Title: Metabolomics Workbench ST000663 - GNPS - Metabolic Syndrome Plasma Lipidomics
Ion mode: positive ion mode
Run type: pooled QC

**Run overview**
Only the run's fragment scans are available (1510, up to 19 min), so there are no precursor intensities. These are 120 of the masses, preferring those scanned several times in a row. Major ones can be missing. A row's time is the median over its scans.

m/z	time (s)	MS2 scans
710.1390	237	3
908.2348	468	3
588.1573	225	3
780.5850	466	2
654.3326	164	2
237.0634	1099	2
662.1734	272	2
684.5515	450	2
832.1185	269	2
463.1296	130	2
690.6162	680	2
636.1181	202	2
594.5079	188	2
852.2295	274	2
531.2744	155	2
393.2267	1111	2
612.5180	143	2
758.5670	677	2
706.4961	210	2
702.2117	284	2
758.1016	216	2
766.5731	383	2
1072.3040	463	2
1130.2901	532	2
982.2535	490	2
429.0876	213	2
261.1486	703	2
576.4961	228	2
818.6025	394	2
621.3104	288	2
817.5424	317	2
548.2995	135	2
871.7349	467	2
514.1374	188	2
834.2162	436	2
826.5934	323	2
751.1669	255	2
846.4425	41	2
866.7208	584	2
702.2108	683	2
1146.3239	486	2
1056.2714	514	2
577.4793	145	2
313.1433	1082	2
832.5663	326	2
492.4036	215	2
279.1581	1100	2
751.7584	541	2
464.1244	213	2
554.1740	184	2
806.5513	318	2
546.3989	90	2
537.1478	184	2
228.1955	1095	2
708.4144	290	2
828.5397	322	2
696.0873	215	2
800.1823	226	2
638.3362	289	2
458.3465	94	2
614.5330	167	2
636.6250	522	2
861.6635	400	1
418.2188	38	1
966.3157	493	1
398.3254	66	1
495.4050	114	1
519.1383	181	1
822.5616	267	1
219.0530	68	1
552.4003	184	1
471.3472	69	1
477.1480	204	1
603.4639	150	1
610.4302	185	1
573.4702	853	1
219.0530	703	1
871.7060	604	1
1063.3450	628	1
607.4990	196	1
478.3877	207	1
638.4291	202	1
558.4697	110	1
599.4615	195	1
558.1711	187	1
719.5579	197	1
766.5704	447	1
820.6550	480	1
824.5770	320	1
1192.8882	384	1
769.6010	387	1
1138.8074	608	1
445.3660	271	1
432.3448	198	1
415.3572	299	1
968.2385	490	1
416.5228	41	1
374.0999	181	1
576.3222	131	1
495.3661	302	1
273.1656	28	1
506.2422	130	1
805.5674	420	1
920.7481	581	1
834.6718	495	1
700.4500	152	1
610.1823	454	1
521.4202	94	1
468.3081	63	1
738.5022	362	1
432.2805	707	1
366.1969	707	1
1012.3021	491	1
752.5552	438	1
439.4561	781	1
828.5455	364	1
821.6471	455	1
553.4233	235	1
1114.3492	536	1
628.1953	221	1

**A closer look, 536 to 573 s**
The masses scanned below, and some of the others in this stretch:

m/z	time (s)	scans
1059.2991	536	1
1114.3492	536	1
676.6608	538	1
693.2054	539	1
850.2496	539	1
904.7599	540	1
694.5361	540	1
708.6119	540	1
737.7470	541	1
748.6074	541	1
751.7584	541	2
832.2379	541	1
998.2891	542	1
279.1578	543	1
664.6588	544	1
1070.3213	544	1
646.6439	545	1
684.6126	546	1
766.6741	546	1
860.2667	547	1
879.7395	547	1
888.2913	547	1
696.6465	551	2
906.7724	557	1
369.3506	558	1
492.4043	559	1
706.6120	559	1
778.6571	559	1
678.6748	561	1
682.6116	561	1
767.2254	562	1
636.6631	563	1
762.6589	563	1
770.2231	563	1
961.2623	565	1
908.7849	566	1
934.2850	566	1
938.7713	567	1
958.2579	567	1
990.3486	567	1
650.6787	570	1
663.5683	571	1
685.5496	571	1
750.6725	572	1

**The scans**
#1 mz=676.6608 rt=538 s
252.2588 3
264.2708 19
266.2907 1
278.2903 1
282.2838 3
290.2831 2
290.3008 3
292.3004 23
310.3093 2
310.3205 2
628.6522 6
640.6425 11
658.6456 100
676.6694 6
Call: Tentatively the lipid Cer 44:2;O2 (C44H85NO3, [M+H]+). (p = 0.57).
Peak formulas, by exact mass: m/z 292.3004 C20H38N+ | m/z 640.6425 C44H82NO+ (loss of 2 H2O) | m/z 658.6456 C44H84NO2+ (loss of H2O)

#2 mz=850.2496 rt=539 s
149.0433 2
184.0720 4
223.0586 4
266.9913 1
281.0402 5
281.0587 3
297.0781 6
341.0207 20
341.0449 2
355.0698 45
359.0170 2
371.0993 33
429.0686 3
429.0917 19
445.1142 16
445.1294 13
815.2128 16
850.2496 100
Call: Reads as siloxane background ion. (p = 0.95)

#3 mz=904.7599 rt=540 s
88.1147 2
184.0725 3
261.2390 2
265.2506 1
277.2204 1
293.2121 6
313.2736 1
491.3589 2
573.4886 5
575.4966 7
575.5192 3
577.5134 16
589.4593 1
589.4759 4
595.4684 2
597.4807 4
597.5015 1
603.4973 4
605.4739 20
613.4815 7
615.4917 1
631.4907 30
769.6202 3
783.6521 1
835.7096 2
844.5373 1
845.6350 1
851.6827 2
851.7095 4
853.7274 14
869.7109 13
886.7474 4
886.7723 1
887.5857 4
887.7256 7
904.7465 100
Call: Best ion formula, uncertain: C55H102NO8+.

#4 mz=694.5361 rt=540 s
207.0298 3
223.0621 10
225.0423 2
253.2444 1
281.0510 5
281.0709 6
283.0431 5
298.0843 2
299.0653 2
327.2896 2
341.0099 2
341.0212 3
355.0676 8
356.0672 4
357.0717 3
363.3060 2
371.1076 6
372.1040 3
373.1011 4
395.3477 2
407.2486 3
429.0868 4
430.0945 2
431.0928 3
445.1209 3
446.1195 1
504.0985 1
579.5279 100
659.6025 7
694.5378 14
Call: Best ion formula, uncertain: C37H77NO8P+.

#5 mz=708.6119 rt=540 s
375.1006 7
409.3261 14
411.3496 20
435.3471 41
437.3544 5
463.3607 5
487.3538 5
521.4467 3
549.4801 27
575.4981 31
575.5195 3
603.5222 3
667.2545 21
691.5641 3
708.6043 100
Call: [M+NH4]+ of TG 40:2, C43H78O6 (rule-based lipid annotation).
Peak formulas, by exact mass: m/z 411.3496 C25H47O4+ | m/z 435.3471 C27H47O4+ | m/z 575.5195 C41H67O+

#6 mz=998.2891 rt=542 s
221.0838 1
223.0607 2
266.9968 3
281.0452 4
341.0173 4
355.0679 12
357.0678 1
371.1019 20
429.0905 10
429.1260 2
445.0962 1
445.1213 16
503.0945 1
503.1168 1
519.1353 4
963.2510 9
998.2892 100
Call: Reads as siloxane background ion. (p = 0.95)

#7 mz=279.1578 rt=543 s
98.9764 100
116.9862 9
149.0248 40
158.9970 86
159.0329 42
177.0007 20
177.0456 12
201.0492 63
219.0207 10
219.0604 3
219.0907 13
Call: Reads as calcium adduct ion (CaC10H27N2O4+). (p = 0.73)

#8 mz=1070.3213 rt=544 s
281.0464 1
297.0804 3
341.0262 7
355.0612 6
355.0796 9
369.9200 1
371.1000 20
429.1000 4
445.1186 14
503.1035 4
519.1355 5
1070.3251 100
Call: Reads as siloxane background ion. This scan alone may not settle the call. (p = 0.93)

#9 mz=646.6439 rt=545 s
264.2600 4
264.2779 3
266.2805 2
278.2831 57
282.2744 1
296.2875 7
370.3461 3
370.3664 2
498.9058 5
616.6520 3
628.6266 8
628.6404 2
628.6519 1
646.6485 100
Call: Tentatively the lipid Cer 43:1;O2 (C43H85NO3, [M+H-H2O]+). (p = 0.52).
Peak formulas, by exact mass: m/z 278.2831 C19H36N+ | m/z 646.6485 precursor

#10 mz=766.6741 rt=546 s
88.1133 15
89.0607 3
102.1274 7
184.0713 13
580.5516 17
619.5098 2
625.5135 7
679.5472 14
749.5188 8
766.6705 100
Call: Fragments with one fitting formula: 102.1274 C6H16N+, 89.0607 C4H9O2+. Commonly read as 89.0607 (polyethylene glycol unit), though other structures fit.

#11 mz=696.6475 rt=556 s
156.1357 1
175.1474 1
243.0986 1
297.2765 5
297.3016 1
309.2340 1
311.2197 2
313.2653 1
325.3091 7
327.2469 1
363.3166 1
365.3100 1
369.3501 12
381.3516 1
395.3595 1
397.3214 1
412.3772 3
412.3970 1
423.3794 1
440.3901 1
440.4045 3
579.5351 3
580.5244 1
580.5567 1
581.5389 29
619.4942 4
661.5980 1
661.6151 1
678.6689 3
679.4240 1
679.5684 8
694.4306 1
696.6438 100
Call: Ranked ion formulas (unconfirmed): C43H86NO5+ 0.53. Assuming C43H86NO5+: fragment formulas: 661.6151 C43H81O4+, 579.5351 C37H71O4+, 412.3772 C25H50NO3+, 381.3516 C28H45+, 369.3501 C27H45+, 325.3091 C21H41O2+, 311.2197 C18H31O4+.

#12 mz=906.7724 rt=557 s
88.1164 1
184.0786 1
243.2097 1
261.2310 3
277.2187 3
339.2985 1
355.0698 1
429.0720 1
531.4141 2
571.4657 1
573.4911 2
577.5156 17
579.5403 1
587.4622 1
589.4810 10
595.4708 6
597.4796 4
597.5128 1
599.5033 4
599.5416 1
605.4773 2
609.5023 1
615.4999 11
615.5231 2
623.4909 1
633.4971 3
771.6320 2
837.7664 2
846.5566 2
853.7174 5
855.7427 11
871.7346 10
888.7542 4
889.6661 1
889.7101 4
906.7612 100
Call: Best ion formula, uncertain: C55H104NO8+.

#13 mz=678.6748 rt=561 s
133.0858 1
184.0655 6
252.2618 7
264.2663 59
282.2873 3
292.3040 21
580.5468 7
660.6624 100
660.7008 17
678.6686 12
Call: Best ion formula, uncertain: C44H88NO3+. Another ion of the same compound would help confirm this. (p = 0.69).
Peak formulas, by exact mass: m/z 660.6624 C44H86NO2+ (loss of H2O) | m/z 678.6686 precursor

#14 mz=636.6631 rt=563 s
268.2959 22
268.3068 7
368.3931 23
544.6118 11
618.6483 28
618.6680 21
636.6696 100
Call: The ion is C42H86NO2+. This scan alone may not settle the call.

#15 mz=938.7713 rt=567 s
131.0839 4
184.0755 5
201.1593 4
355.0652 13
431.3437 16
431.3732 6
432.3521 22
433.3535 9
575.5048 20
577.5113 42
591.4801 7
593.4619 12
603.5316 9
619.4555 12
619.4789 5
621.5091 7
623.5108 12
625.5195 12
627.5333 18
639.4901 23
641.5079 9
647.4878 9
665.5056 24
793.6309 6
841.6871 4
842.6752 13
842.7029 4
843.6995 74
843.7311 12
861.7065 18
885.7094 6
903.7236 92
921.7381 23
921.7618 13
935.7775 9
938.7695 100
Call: Best ion formula, uncertain: C59H104NO7+. This scan alone may not settle the call.

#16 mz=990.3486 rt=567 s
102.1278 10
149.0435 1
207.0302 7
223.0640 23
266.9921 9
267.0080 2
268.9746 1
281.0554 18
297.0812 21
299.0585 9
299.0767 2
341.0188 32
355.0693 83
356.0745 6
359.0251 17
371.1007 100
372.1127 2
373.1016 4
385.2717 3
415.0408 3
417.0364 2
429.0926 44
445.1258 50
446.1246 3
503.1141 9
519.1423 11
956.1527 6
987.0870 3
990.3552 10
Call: Reads as siloxane background ion. (p = 0.95)

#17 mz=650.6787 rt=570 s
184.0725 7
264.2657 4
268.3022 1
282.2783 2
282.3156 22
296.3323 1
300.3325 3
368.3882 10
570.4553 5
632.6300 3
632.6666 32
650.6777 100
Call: C43H88NO2+; most likely C43H87NO2 as [M+H]+. No structure assigned. (p = 0.93). Class: Sphingolipids.
Peak formulas, by exact mass: m/z 282.2783 C18H36NO+ | m/z 282.3156 C19H40N+ | m/z 368.3882 C24H50NO+ | m/z 632.6666 C43H86NO+ (loss of H2O) | m/z 650.6777 precursor
Possible structures for C43H87NO2 [M+H]+ (probability): CCCCCCCCCCCCCCCCCCCCCCCC(=O)NC(CC)C(O)CCCCCCCCCCCCCCC (in silico) (8%) | CCCCCCCCCCCCCCCCCCCCCCCC(=O)NC(C)C(O)CCCCCCCCCCCCCCCC (in silico) (7%) | other (85%)

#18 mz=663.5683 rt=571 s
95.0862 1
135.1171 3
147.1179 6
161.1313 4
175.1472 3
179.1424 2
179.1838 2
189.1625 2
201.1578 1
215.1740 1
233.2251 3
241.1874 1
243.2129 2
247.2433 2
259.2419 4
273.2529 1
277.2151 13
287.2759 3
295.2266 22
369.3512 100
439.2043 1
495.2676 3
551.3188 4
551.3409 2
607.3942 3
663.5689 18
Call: C45H75O3+; most likely C45H74O3 as [M+H]+. No structure assigned. (p = 0.99). Class: Steroids and steroid derivatives.
Peak formulas, by exact mass: m/z 147.1179 C11H15+ | m/z 161.1313 C12H17+ | m/z 259.2419 C19H31+ | m/z 277.2151 C18H29O2+ | m/z 295.2266 C18H31O3+ | m/z 369.3512 C27H45+ | m/z 663.5689 precursor
Possible structures for C45H74O3 [M+H]+ (probability): CCCCCc1oc(CCCCCCC(=O)OC2CCC3(C)C(=CCC4C3CCC3(C)C(C(C)CCCC(C)C)CCC43)C2)c(C)c1C (14%) | other (86%)

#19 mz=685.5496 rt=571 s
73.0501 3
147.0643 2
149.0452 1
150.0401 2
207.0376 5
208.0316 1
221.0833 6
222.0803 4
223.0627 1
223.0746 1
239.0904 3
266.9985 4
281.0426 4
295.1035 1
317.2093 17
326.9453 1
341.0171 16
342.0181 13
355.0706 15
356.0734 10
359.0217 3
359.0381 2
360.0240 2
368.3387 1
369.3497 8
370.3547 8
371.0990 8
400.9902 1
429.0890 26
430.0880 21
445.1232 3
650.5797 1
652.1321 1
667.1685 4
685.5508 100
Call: Elutes with scan 18, and together they fit one molecule, C45H74O3, as [M+H]+ there and [M+Na]+ here. The ion is then C45H74NaO3+.

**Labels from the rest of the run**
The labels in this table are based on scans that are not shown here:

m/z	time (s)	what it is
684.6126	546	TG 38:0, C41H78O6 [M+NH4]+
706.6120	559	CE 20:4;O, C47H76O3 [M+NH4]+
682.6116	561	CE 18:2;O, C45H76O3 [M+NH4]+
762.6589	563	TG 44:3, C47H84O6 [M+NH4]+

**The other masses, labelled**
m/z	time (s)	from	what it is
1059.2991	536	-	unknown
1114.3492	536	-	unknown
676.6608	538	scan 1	tentatively Cer 44:2;O2, C44H85NO3 [M+H]+
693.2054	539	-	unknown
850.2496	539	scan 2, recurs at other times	probably a siloxane background ion (perhaps background, or a peak's tail)
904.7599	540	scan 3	tentatively C55H102NO8+
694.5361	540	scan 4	tentatively C37H77NO8P+
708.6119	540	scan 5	TG 40:2, C43H78O6 [M+NH4]+
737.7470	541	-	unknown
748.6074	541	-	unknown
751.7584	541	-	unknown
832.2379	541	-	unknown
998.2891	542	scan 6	probably a siloxane background ion
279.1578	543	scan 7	probably a calcium adduct ion
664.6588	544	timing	probably [M+H]+ of the molecule that gives 646.6439 (tentatively Cer 43:1;O2)
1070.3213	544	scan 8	probably a siloxane background ion
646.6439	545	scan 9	tentatively Cer 43:1;O2, C43H85NO3 [M+H-H2O]+
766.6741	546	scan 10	unknown
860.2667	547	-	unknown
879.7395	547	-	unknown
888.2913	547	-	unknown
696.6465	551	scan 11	unknown
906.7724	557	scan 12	tentatively C55H104NO8+
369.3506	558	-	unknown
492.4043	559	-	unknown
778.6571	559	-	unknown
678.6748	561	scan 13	tentatively C44H88NO3+
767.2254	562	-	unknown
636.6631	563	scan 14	probably C42H86NO2+
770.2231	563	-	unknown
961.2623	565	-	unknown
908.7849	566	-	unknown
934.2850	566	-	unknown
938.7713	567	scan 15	tentatively C59H104NO7+
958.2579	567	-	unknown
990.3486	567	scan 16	probably a siloxane background ion
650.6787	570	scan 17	probably C43H87NO2 [M+H]+
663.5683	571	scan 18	probably C45H74O3 [M+H]+
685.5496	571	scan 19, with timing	probably [M+Na]+ of the molecule that gives 663.5683 (C45H74O3)
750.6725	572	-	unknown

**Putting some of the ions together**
- At 545 s, 2 masses probably come from one molecule, tentatively Cer 43:1;O2 (C43H85NO3): 646.6439 [M+H-H2O]+ and 664.6588 [M+H]+.
- At 571 s, 2 masses probably come from one molecule, C45H74O3: 663.5683 [M+H]+ and 685.5496 [M+Na]+.